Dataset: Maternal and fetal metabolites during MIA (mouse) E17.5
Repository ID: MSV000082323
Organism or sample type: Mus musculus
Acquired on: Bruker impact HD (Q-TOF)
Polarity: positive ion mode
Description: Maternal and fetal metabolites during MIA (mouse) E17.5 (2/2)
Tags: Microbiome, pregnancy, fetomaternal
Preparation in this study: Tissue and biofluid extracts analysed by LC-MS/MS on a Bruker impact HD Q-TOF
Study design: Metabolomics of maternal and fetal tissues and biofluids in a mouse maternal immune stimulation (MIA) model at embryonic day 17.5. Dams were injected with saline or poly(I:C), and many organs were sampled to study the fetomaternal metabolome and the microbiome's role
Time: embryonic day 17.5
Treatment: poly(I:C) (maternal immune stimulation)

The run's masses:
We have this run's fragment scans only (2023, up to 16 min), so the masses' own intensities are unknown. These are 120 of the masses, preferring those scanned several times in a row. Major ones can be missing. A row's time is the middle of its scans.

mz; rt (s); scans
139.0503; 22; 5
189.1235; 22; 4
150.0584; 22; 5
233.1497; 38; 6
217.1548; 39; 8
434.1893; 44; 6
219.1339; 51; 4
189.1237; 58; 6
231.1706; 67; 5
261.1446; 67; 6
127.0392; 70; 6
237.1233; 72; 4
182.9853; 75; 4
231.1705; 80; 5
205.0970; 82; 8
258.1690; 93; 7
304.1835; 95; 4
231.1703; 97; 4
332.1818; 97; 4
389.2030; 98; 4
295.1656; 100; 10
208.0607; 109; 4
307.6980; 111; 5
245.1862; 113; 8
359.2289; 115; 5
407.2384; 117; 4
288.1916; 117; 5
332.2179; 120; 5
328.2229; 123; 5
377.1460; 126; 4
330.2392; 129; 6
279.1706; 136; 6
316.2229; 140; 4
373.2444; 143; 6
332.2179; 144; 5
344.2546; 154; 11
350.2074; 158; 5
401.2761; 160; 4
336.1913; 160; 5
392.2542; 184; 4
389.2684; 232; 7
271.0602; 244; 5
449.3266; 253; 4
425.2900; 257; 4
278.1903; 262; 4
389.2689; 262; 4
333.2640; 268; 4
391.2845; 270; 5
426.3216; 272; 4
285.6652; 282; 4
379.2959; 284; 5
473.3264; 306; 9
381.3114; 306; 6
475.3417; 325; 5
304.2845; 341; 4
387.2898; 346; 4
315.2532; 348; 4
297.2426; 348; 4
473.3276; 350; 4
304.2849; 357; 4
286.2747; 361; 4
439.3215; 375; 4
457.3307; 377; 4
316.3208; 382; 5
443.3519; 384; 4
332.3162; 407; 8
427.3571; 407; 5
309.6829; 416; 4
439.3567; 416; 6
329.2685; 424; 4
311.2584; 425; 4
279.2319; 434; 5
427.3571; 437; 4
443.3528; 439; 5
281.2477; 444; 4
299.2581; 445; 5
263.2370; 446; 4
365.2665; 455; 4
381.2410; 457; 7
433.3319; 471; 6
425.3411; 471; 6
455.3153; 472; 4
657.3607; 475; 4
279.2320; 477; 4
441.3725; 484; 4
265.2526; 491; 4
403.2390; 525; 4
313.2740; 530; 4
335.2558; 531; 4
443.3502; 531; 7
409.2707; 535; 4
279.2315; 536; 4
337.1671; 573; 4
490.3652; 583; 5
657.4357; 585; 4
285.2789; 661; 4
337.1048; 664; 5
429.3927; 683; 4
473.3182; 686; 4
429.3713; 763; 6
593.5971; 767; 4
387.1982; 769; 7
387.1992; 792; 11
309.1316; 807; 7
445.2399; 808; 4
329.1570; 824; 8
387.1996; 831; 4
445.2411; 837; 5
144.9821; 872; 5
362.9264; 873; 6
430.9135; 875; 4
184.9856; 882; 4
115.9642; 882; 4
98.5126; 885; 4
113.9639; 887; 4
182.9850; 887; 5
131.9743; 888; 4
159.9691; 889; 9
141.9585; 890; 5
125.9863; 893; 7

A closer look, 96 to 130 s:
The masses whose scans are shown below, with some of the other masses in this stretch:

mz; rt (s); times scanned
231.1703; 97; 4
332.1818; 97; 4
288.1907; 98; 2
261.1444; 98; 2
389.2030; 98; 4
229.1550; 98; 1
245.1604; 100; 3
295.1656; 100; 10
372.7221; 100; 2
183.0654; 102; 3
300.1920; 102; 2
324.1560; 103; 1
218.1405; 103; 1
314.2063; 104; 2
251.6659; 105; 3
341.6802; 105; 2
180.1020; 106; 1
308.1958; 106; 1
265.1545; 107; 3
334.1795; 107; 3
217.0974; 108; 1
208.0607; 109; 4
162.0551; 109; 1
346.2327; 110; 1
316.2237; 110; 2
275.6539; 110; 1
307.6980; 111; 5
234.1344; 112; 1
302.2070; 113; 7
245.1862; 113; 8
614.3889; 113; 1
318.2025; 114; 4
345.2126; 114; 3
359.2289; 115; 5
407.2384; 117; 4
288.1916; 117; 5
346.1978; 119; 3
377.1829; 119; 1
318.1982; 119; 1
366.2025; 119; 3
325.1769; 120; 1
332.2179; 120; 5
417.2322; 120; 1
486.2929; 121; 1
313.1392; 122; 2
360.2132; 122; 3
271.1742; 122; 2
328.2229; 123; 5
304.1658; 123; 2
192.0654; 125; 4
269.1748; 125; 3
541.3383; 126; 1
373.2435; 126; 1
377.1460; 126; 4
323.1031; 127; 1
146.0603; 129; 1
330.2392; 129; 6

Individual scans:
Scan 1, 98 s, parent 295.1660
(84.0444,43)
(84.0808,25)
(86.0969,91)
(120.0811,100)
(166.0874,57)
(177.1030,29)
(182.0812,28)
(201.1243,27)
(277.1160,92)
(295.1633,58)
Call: Likely H-Leu-Tyr-OH, CC(C)CC(N)C(=O)NC(Cc1ccc(O)cc1)C(=O)O or a close isomer (C15H22N2O4, [M+H]+). (p = 0.77).
Peak formulas, by exact mass: 84.0444 = C4H6NO+; 84.0808 = C5H10N+; 86.0969 = C5H12N+; 120.0811 = C8H10N+; 166.0874 = C9H12NO2+; 177.1030 = C10H13N2O+; 182.0812 = C9H12NO3+; 201.1243 = C9H17N2O3+; 295.1633 = C15H23N2O4+ (precursor)
Structure candidates for C15H22N2O4 [M+H]+, most likely first: H-Leu-Tyr-OH, CC(C)CC(N)C(=O)NC(Cc1ccc(O)cc1)C(=O)O: 0.19; Ile-Tyr, CCC(C)C(N)C(=O)NC(Cc1ccc(O)cc1)C(=O)O: 0.10; none of these: 0.71

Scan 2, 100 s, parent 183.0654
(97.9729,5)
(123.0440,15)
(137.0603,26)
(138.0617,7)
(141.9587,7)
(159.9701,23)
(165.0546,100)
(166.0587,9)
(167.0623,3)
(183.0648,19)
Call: Best ion formula, uncertain: C9H11O4+. This ion alone may not settle the call. (p = 0.57).
Peak formulas, by exact mass: 123.0440 = C7H7O2+; 137.0603 = C8H9O2+; 165.0546 = C9H9O3+; 183.0648 = C9H11O4+ (precursor)

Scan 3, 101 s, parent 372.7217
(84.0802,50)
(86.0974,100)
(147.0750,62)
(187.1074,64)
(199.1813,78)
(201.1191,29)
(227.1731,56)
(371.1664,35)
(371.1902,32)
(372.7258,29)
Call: Low-mass fragments fit 86.0974 C5H12N+, 84.0802 C5H10N+. Possible markers: 86.0974 (leucine or isoleucine immonium), 84.0802 (lysine or pipecolate immonium).

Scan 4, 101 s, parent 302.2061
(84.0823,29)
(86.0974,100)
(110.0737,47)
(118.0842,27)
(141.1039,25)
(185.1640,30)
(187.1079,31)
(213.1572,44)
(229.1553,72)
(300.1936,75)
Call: Best ion formula, uncertain: C14H28N3O4+. This scan alone may not settle the call. (p = 0.72).
Peak formulas, by exact mass: 86.0974 = C5H12N+; 185.1640 = C10H21N2O+; 187.1079 = C8H15N2O3+; 229.1553 = C11H21N2O3+
Structure candidates for C14H27N3O4 [M+H]+, most likely first: Ala-Leu-Val, CC(C)CC(NC(=O)C(C)N)C(=O)NC(C(=O)O)C(C)C: 0.11; Ala-Ile-Val, CCC(C)C(NC(=O)C(C)N)C(=O)NC(C(=O)O)C(C)C: 0.06; none of these: 0.83

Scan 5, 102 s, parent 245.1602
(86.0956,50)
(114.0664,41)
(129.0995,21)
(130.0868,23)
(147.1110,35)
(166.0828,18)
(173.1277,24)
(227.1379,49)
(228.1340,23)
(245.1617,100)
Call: Best ion formula, uncertain: C10H21N4O3+. This scan alone may not settle the call.

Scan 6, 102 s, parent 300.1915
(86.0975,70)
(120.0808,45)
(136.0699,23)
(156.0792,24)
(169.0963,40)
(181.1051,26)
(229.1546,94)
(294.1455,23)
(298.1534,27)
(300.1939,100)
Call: Candidate ion formulas, none certain: C14H26N3O4+, score 0.11. Low-mass fragments fit 120.0808 C8H10N+, 86.0975 C5H12N+. Possible markers: 120.0808 (phenylalanine immonium), 86.0975 (leucine or isoleucine immonium).

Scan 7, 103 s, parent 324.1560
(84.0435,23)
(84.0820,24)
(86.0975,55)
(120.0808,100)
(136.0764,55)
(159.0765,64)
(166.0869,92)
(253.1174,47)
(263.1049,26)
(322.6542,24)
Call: Candidate ion formulas, none certain: C15H22N3O5+, score 0.30. Low-mass fragments fit 120.0808 C8H10N+, 86.0975 C5H12N+, 84.0820 C5H10N+. Possible markers: 120.0808 (phenylalanine immonium), 86.0975 (leucine or isoleucine immonium), 84.0820 (lysine or pipecolate immonium).

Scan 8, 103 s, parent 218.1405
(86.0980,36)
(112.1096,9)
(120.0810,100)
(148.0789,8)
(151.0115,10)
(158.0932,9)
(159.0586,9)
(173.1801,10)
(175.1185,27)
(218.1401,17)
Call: Best ion formula, uncertain: C10H20NO4+. The call may need more than this one scan. (p = 0.61).
Peak formulas, by exact mass: 120.0810 = C8H10N+; 218.1401 = C10H20NO4+ (precursor)

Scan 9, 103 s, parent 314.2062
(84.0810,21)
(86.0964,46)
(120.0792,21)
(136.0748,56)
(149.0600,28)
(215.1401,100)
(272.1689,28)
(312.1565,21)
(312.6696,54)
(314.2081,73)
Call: Low-mass fragments fit 86.0964 C5H12N+, 84.0810 C5H10N+. Possible markers: 86.0964 (leucine or isoleucine immonium), 84.0810 (lysine or pipecolate immonium).

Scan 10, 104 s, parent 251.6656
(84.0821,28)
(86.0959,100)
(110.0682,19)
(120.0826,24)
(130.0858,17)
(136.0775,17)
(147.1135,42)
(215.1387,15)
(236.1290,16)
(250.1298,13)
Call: No confident match or formula.

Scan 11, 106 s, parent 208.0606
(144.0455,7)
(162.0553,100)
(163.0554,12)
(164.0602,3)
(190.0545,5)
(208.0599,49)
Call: C10H10NO4+; most likely C10H9NO4 as [M+H]+. No structure assigned. This scan alone may not settle the call. (p = 0.88).
Peak formulas, by exact mass: 144.0455 = C9H6NO+; 162.0553 = C9H8NO2+; 208.0599 = C10H10NO4+ (precursor)
Structure candidates for C10H9NO4 [M+H]+, most likely first: 2-(7-hydroxy-2-oxo-1,3-dihydroindol-3-yl)acetic acid, O=C(O)CC1C(=O)Nc2c(O)cccc21: 0.11; 2-(6-hydroxy-2-oxo-1,3-dihydroindol-3-yl)acetic acid, O=C(O)CC1C(=O)Nc2cc(O)ccc21: 0.04; none of these: 0.85

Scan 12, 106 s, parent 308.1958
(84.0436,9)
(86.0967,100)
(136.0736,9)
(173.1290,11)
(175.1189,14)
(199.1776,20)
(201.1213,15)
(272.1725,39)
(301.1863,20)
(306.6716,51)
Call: Low-mass fragments fit 86.0967 C5H12N+. Possible markers: 86.0967 (leucine or isoleucine immonium).

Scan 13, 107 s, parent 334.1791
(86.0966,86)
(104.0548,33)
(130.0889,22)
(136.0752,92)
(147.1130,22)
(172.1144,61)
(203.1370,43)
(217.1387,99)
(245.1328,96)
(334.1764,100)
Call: Candidate ion formulas, none certain: C14H28N3O4S+, score 0.08. Low-mass fragments fit 86.0966 C5H12N+. Possible markers: 86.0966 (leucine or isoleucine immonium).

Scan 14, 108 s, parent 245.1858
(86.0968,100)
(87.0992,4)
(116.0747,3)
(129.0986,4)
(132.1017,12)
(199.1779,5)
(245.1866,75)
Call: Tentatively Leucylleucine, CC(C)CC(N)C(=O)NC(CC(C)C)C(=O)O or a related isomer (C12H24N2O3, [M+H]+). (p = 0.51).
Peak formulas, by exact mass: 86.0968 = C5H12N+; 132.1017 = C6H14NO2+; 245.1866 = C12H25N2O3+ (precursor)

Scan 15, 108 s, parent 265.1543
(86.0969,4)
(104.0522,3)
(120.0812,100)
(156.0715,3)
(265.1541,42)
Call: Likely Phenylalanylvaline, CC(C)C(NC(=O)C(N)Cc1ccccc1)C(=O)O or a close isomer (C14H20N2O3, [M+H]+). This scan alone may not settle the call. (p = 0.75).
Peak formulas, by exact mass: 86.0969 = C5H12N+; 120.0812 = C8H10N+; 265.1541 = C14H21N2O3+ (precursor)

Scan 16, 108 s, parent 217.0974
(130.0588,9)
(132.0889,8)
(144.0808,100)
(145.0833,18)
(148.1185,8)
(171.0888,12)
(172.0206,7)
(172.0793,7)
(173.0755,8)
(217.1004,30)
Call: C12H13N2O2+; most likely C12H12N2O2 as [M+H]+. No structure assigned. (p = 0.87).
Peak formulas, by exact mass: 144.0808 = C10H10N+

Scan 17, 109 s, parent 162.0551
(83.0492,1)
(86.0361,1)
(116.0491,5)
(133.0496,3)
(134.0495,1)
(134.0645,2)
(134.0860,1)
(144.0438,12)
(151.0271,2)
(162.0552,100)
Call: C9H8NO2+; most likely C9H7NO2 as [M+H]+. No structure assigned. This scan alone may not settle the call. (p = 0.87).
Peak formulas, by exact mass: 116.0491 = C8H6N+; 144.0438 = C9H6NO+; 162.0552 = C9H8NO2+ (precursor)
Structure candidates for C9H7NO2 [M+H]+, most likely first: Quinoline-4,8-diol, Oc1ccnc2c(O)cccc12: 0.06; quinoline-2,6-diol, Oc1ccc2nc(O)ccc2c1: 0.04; 1,5-isoquinolinediol, O=c1[nH]ccc2c(O)cccc12: 0.04; 4,6-Dihydroxyquinoline, O=c1cc[nH]c2ccc(O)cc12: 0.03; none of these: 0.83

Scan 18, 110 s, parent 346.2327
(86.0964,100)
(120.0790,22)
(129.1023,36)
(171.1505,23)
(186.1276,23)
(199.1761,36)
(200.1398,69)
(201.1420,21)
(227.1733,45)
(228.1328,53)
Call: Best ion formula, uncertain: C16H32N3O5+. This scan alone may not settle the call. (p = 0.61).
Peak formulas, by exact mass: 86.0964 = C5H12N+; 129.1023 = C6H13N2O+; 171.1505 = C9H19N2O+; 186.1276 = C13H16N+; 200.1398 = C9H18N3O2+; 228.1328 = C10H18N3O3+
Structure candidates for C16H31N3O5 [M+H]+, most likely first: Ile-Ile-Thr, CCC(C)C(N)C(=O)NC(C(=O)NC(C(=O)O)C(C)O)C(C)CC: 0.05; Leu-Ile-Thr, CCC(C)C(NC(=O)C(N)CC(C)C)C(=O)NC(C(=O)O)C(C)O: 0.04; Leu-Leu-Thr, CC(C)CC(N)C(=O)NC(CC(C)C)C(=O)NC(C(=O)O)C(C)O: 0.03; none of these: 0.88

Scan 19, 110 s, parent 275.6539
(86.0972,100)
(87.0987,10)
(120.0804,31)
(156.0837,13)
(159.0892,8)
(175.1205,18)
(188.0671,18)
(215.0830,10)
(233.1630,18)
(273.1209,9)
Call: Unassigned.

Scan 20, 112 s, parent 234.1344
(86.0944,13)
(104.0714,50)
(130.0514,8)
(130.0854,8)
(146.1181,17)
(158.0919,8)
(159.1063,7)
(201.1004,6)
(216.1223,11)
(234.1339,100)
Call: C10H20NO5+; most likely C10H19NO5 as [M+H]+. No structure assigned. (p = 0.87).
Peak formulas, by exact mass: 104.0714 = C4H10NO2+; 130.0854 = C6H12NO2+; 146.1181 = C7H16NO2+; 216.1223 = C10H18NO4+; 234.1339 = C10H20NO5+ (precursor)
Structure candidates for C10H19NO5 [M+H]+, most likely first: Hopantenic acid, CC(C)(CO)C(O)C(=O)NCCCC(=O)O: 0.25; Methyl pantothenate, COC(=O)CCNC(=O)C(O)C(C)(C)CO: 0.11; COC(=O)C(C)NC(=O)C(O)C(C)(C)CO: 0.04; none of these: 0.60

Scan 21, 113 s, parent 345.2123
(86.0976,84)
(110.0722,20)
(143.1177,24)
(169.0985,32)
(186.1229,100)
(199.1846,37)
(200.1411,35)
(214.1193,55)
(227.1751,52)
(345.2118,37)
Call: C15H29N4O5+; most likely C15H28N4O5 as [M+H]+. No structure assigned. (p = 0.93).
Peak formulas, by exact mass: 86.0976 = C5H12N+; 110.0722 = C5H8N3+; 143.1177 = C7H15N2O+; 169.0985 = C8H13N2O2+; 186.1229 = C8H16N3O2+; 214.1193 = C9H16N3O3+; 227.1751 = C12H23N2O2+; 345.2118 = C15H29N4O5+ (precursor)
Structure candidates for C15H28N4O5 [M+H]+, most likely first: Asn-Val-Ile, CCC(C)C(NC(=O)C(NC(=O)C(N)CC(N)=O)C(C)C)C(=O)O: 0.07; Asn-Val-Leu, CC(C)CC(NC(=O)C(NC(=O)C(N)CC(N)=O)C(C)C)C(=O)O: 0.05; Asn-Ile-Val, CCC(C)C(NC(=O)C(N)CC(N)=O)C(=O)NC(C(=O)O)C(C)C: 0.03; none of these: 0.85

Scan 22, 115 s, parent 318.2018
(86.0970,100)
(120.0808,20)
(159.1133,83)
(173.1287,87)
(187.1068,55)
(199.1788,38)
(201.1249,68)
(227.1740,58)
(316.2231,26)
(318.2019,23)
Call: C14H28N3O5+; most likely C14H27N3O5 as [M+H]+. No structure assigned. (p = 0.96).
Peak formulas, by exact mass: 86.0970 = C5H12N+; 120.0808 = C8H10N+; 159.1133 = C7H15N2O2+; 173.1287 = C8H17N2O2+; 187.1068 = C8H15N2O3+; 201.1249 = C9H17N2O3+; 227.1740 = C12H23N2O2+; 318.2019 = C14H28N3O5+ (precursor)

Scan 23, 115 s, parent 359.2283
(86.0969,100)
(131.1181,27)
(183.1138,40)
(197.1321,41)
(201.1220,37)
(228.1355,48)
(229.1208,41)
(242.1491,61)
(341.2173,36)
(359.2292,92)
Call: Best ion formula, uncertain: C16H31N4O5+. (p = 0.63).
Peak formulas, by exact mass: 86.0969 = C5H12N+; 131.1181 = C6H15N2O+; 183.1138 = C9H15N2O2+; 201.1220 = C9H17N2O3+; 228.1355 = C10H18N3O3+; 242.1491 = C11H20N3O3+; 341.2173 = C16H29N4O4+; 359.2292 = C16H31N4O5+ (precursor)
Structure candidates for C16H30N4O5 [M+H]+, most likely first: Leu-Gln-Val, CC(C)CC(N)C(=O)NC(CCC(N)=O)C(=O)NC(C(=O)O)C(C)C: 0.07; Ile-Asn-Ile, CCC(C)C(N)C(=O)NC(CC(N)=O)C(=O)NC(C(=O)O)C(C)CC: 0.06; Leu-Asn-Ile, CCC(C)C(NC(=O)C(CC(N)=O)NC(=O)C(N)CC(C)C)C(=O)O: 0.06; Ile-Asn-Leu, CCC(C)C(N)C(=O)NC(CC(N)=O)C(=O)NC(CC(C)C)C(=O)O: 0.06; none of these: 0.75

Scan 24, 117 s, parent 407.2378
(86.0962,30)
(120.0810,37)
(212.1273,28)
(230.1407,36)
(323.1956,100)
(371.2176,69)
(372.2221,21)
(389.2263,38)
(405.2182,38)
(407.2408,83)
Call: Best ion formula, uncertain: C18H35N2O8+. (p = 0.58).
Peak formulas, by exact mass: 86.0962 = C5H12N+; 120.0810 = C8H10N+; 212.1273 = C11H18NO3+; 230.1407 = C11H20NO4+; 323.1956 = C17H27N2O4+; 371.2176 = C18H31N2O6+; 389.2263 = C18H33N2O7+; 407.2408 = C18H35N2O8+ (precursor)

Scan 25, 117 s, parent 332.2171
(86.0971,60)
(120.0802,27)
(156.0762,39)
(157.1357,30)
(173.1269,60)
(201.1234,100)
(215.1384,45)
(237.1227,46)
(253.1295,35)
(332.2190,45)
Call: Best ion formula, uncertain: C15H30N3O5+. This scan alone may not settle the call. (p = 0.74).
Peak formulas, by exact mass: 86.0971 = C5H12N+; 120.0802 = C8H10N+; 156.0762 = C6H10N3O2+; 201.1234 = C9H17N2O3+; 215.1384 = C10H19N2O3+; 237.1227 = C12H17N2O3+; 332.2190 = C15H30N3O5+ (precursor)
Structure candidates for C15H29N3O5 [M+H]+, most likely first: Ser-Ile-Ile, CCC(C)C(NC(=O)C(NC(=O)C(N)CO)C(C)CC)C(=O)O: 0.09; Ser-Ile-Leu, CCC(C)C(NC(=O)C(N)CO)C(=O)NC(CC(C)C)C(=O)O: 0.06; Ser-Leu-Ile, CCC(C)C(NC(=O)C(CC(C)C)NC(=O)C(N)CO)C(=O)O: 0.05; Ser-Leu-Leu, CC(C)CC(NC(=O)C(CC(C)C)NC(=O)C(N)CO)C(=O)O: 0.05; Ile-Ser-Ile, CCC(C)C(N)C(=O)NC(CO)C(=O)NC(C(=O)O)C(C)CC: 0.04; none of these: 0.71

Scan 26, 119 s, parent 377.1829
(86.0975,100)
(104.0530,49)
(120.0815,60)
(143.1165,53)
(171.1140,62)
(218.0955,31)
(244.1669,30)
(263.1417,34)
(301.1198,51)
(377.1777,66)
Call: Low-mass fragments fit 120.0815 C8H10N+, 86.0975 C5H12N+. Possible markers: 120.0815 (phenylalanine immonium), 86.0975 (leucine or isoleucine immonium).

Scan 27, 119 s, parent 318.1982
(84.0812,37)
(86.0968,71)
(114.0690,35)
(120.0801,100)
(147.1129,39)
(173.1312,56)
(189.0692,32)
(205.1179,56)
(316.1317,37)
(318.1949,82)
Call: Low-mass fragments fit 86.0968 C5H12N+, 84.0812 C5H10N+. Possible markers: 86.0968 (leucine or isoleucine immonium), 84.0812 (lysine or pipecolate immonium).

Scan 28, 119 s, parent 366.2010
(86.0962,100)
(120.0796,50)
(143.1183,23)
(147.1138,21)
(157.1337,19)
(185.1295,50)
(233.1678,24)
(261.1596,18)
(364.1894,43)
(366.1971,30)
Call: Best ion formula, uncertain: C18H28N3O5+. This scan alone may not settle the call. (p = 0.74).
Peak formulas, by exact mass: 86.0962 = C5H12N+; 120.0796 = C8H10N+; 143.1183 = C7H15N2O+; 147.1138 = C6H15N2O2+; 157.1337 = C8H17N2O+; 185.1295 = C9H17N2O2+; 261.1596 = C15H21N2O2+

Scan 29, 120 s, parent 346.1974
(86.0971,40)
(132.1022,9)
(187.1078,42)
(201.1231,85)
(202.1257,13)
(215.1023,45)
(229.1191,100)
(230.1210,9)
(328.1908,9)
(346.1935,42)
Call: C15H28N3O6+; most likely C15H27N3O6 as [M+H]+. No structure assigned. (p = 0.96).
Peak formulas, by exact mass: 86.0971 = C5H12N+; 132.1022 = C6H14NO2+; 187.1078 = C8H15N2O3+; 201.1231 = C9H17N2O3+; 215.1023 = C9H15N2O4+; 229.1191 = C10H17N2O4+

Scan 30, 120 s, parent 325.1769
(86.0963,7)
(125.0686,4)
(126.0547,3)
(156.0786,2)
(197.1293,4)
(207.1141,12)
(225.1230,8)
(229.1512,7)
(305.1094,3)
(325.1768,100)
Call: Candidate ion formulas, none certain: C13H29N2O5S+, score 0.08. Low-mass fragments fit 86.0963 C5H12N+. Possible markers: 86.0963 (leucine or isoleucine immonium).

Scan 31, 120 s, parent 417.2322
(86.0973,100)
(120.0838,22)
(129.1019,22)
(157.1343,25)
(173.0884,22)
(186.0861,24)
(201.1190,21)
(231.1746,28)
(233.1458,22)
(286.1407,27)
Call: Best ion formula, uncertain: C18H33N4O7+. The call may need more than this one scan. (p = 0.57).
Peak formulas, by exact mass: 86.0973 = C5H12N+; 129.1019 = C6H13N2O+; 157.1343 = C8H17N2O+; 186.0861 = C7H12N3O3+; 231.1746 = C16H23O+; 286.1407 = C12H20N3O5+

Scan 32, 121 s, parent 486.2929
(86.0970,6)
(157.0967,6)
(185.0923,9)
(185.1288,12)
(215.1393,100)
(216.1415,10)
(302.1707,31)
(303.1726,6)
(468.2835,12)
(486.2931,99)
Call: C22H40N5O7+; most likely C22H39N5O7 as [M+H]+. No structure assigned. (p = 0.99). Likely class: Polypeptides.
Peak formulas, by exact mass: 86.0970 = C5H12N+; 157.0967 = C7H13N2O2+; 185.0923 = C8H13N2O3+; 185.1288 = C9H17N2O2+; 215.1393 = C10H19N2O3+; 302.1707 = C13H24N3O5+; 468.2835 = C22H38N5O6+; 486.2931 = C22H40N5O7+ (precursor)
Structure candidates for C22H39N5O7 [M+H]+, most likely first: CC(C)CC(N)C(=O)NC(C)C(=O)NC(CO)C(=O)N1CCCC1C(=O)NC(C(=O)O)C(C)C (in silico): 0.09; CC(C)CC(NC(=O)C(C)N)C(=O)NC(CO)C(=O)N1CCCC1C(=O)NC(C(=O)O)C(C)C (in silico): 0.03; none of these: 0.88

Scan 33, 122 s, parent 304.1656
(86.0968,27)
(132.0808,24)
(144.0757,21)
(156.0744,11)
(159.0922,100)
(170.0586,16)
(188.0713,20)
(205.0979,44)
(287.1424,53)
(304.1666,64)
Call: Tentatively tryptophylvaline, CC(C)C(NC(=O)C(N)Cc1c[nH]c2ccccc12)C(=O)O or a related isomer (C16H21N3O3, [M+H]+). (p = 0.53).
Peak formulas, by exact mass: 86.0968 = C5H12N+; 132.0808 = C9H10N+; 144.0757 = C5H10N3O2+; 159.0922 = C10H11N2+; 188.0713 = C11H10NO2+; 205.0979 = C11H13N2O2+; 304.1666 = C16H22N3O3+ (precursor)

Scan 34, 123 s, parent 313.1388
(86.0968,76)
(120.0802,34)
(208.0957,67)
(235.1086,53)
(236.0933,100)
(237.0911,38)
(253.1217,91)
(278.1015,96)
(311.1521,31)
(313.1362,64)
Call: Neutral losses: H2O + NH3 to 278.1015. Low-mass fragments fit 86.0968 C5H12N+. Possible markers: 86.0968 (leucine or isoleucine immonium).

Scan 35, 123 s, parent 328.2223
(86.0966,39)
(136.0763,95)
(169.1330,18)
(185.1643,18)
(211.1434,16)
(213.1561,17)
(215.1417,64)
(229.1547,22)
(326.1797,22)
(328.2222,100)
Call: C16H30N3O4+; most likely C16H29N3O4 as [M+H]+. No structure assigned. (p = 0.91).
Peak formulas, by exact mass: 86.0966 = C5H12N+; 136.0763 = C8H10NO+; 169.1330 = C9H17N2O+; 185.1643 = C10H21N2O+; 211.1434 = C11H19N2O2+; 229.1547 = C11H21N2O3+; 328.2222 = C16H30N3O4+ (precursor)
Structure candidates for C16H29N3O4 [M+H]+, most likely first: Ile-Pro-Val, CCC(C)C(N)C(=O)N1CCCC1C(=O)NC(C(=O)O)C(C)C: 0.13; Leu-Pro-Val, CC(C)CC(N)C(=O)N1CCCC1C(=O)NC(C(=O)O)C(C)C: 0.06; Leu-Val-Pro, CC(C)CC(N)C(=O)NC(C(=O)N1CCCC1C(=O)O)C(C)C: 0.03; none of these: 0.78

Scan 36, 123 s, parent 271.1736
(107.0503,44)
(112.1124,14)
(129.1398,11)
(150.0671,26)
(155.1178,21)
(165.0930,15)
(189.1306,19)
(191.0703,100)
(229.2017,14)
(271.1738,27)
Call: Low-mass fragments fit 129.1398 C7H17N2+, 112.1124 C7H14N+.

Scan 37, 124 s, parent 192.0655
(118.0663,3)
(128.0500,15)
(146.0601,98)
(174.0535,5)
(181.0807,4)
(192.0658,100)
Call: C10H10NO3+; most likely C10H9NO3 as [M+H]+. No structure assigned. This scan alone may not settle the call. (p = 0.93).
Peak formulas, by exact mass: 128.0500 = C9H6N+; 146.0601 = C9H8NO+; 192.0658 = C10H10NO3+ (precursor)
Structure candidates for C10H9NO3 [M+H]+, most likely first: (2-oxo-2,3-dihydro-1H-indol-3-yl)acetic acid, O=C(O)CC1C(O)=Nc2ccccc21: 0.20; 3-oxo-2,4-dihydro-1H-quinoline-2-carboxylic acid, O=C(O)C1Nc2ccccc2CC1=O: 0.06; 2-oxo-1,2,3,4-tetrahydroquinoline-4-carboxylic acid, O=C(O)C1CC(O)=Nc2ccccc21: 0.03; 5-hydroxyindole-3-acetic acid, O=C(O)Cc1c[nH]c2ccc(O)cc12: 0.03; none of these: 0.68

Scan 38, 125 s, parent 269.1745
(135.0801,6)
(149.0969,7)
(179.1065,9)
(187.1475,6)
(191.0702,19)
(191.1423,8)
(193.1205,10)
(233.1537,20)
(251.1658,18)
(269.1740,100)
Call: C15H25O4+; most likely C15H24O4 as [M+H]+. No structure assigned. (p = 0.95).
Peak formulas, by exact mass: 135.0801 = C9H11O+; 149.0969 = C10H13O+; 179.1065 = C11H15O2+; 187.1475 = C14H19+; 191.1423 = C13H19O+; 233.1537 = C15H21O2+; 251.1658 = C15H23O3+; 269.1740 = C15H25O4+ (precursor)

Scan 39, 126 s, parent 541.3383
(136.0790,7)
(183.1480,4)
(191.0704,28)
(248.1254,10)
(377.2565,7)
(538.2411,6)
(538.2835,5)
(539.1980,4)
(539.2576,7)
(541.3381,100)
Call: C30H45N4O5+; most likely C30H44N4O5 as [M+H]+. No structure assigned. This scan alone may not settle the call. (p = 0.70).
Peak formulas, by exact mass: 183.1480 = C10H19N2O+; 191.0704 = C11H11O3+; 248.1254 = C9H18N3O5+; 541.3381 = C30H45N4O5+ (precursor)

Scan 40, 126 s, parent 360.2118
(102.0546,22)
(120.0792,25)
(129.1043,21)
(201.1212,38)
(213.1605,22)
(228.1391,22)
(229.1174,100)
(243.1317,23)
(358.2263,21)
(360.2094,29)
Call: C16H30N3O6+; most likely C16H29N3O6 as [M+H]+. No structure assigned. This scan alone may not settle the call. (p = 0.88).
Peak formulas, by exact mass: 102.0546 = C4H8NO2+; 213.1605 = C11H21N2O2+; 228.1391 = C15H18NO+; 229.1174 = C10H17N2O4+; 360.2094 = C16H30N3O6+ (precursor)

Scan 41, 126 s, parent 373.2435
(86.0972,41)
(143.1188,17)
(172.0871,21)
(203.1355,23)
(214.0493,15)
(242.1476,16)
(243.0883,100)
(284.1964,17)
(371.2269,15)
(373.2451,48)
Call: Composition C17H33N4O5+; not identified further. This scan alone may not settle the call.

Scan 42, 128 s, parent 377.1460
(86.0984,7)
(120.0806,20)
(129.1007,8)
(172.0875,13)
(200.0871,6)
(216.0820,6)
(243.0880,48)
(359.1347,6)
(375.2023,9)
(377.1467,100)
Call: Tentatively Riboflavin, Cc1cc2nc3c(=O)[nH]c(=O)nc-3n(CC(O)C(O)C(O)CO)c2cc1C (C17H20N4O6, [M+H]+). (p = 0.61).
Peak formulas, by exact mass: 120.0806 = C8H10N+; 172.0875 = C10H10N3+; 200.0871 = C4H14N3O6+; 216.0820 = C16H10N+; 359.1347 = C17H19N4O5+; 377.1467 = C17H21N4O6+ (precursor)
Structure candidates for C17H20N4O6 [M+H]+, most likely first: Riboflavin, Cc1cc2nc3c(=O)[nH]c(=O)nc-3n(CC(O)C(O)C(O)CO)c2cc1C: 0.61; Cc1ccc2c(nc3c(=O)[nH]c(=O)nc-3n2CC(O)C(O)C(O)CO)c1C: 0.13; none of these: 0.26

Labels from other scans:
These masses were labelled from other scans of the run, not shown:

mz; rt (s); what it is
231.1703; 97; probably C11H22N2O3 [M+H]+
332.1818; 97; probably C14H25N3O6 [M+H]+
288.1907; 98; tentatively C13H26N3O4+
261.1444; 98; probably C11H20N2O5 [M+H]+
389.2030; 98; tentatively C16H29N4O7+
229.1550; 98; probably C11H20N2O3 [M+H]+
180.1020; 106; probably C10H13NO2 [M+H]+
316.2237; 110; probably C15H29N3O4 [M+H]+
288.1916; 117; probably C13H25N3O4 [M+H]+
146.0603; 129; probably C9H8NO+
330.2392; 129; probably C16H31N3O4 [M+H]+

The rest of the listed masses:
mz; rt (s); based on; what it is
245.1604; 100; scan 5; tentatively C10H21N4O3+
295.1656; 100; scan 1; likely H-Leu-Tyr-OH or an isomer, C15H22N2O4 [M+H]+
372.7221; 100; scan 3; no label
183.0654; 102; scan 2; tentatively C9H11O4+
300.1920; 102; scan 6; no label
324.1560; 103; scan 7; no label
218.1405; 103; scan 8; tentatively C10H20NO4+
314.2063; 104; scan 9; no label
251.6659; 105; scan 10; no label
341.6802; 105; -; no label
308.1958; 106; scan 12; no label
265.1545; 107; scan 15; likely Phenylalanylvaline or an isomer, C14H20N2O3 [M+H]+
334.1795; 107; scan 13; no label
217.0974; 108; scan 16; probably C12H12N2O2 [M+H]+
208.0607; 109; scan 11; probably C10H9NO4 [M+H]+
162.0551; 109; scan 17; probably C9H7NO2 [M+H]+
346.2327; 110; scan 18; tentatively C16H32N3O5+
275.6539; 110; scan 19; no label
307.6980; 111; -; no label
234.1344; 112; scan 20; probably C10H19NO5 [M+H]+
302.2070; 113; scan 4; tentatively C14H28N3O4+
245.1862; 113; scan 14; tentatively Leucylleucine or an isomer, C12H24N2O3 [M+H]+
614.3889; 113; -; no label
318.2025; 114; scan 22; probably C14H27N3O5 [M+H]+
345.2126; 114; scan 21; probably C15H28N4O5 [M+H]+
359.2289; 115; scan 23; tentatively C16H31N4O5+
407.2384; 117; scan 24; tentatively C18H35N2O8+
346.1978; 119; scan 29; probably C15H27N3O6 [M+H]+
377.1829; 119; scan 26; no label
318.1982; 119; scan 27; no label
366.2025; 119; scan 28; tentatively C18H28N3O5+
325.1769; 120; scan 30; no label
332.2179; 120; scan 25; tentatively C15H30N3O5+
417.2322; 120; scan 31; tentatively C18H33N4O7+
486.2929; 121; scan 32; probably C22H39N5O7 [M+H]+
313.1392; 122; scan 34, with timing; probably [M+2Na-H]+ of the molecule that gives 269.1748 (C15H24O4)
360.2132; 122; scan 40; probably C16H29N3O6 [M+H]+
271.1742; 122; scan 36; no label
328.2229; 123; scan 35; probably C16H29N3O4 [M+H]+
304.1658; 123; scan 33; tentatively tryptophylvaline or an isomer, C16H21N3O3 [M+H]+
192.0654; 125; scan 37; probably C10H9NO3 [M+H]+
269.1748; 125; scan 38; probably C15H24O4 [M+H]+
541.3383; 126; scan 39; probably C30H44N4O5 [M+H]+
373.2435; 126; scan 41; probably C17H33N4O5+
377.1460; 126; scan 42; tentatively Riboflavin, C17H20N4O6 [M+H]+
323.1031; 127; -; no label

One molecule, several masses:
- At 125 s, 2 masses probably come from one molecule, C15H24O4: 269.1748 [M+H]+ and 313.1392 [M+2Na-H]+.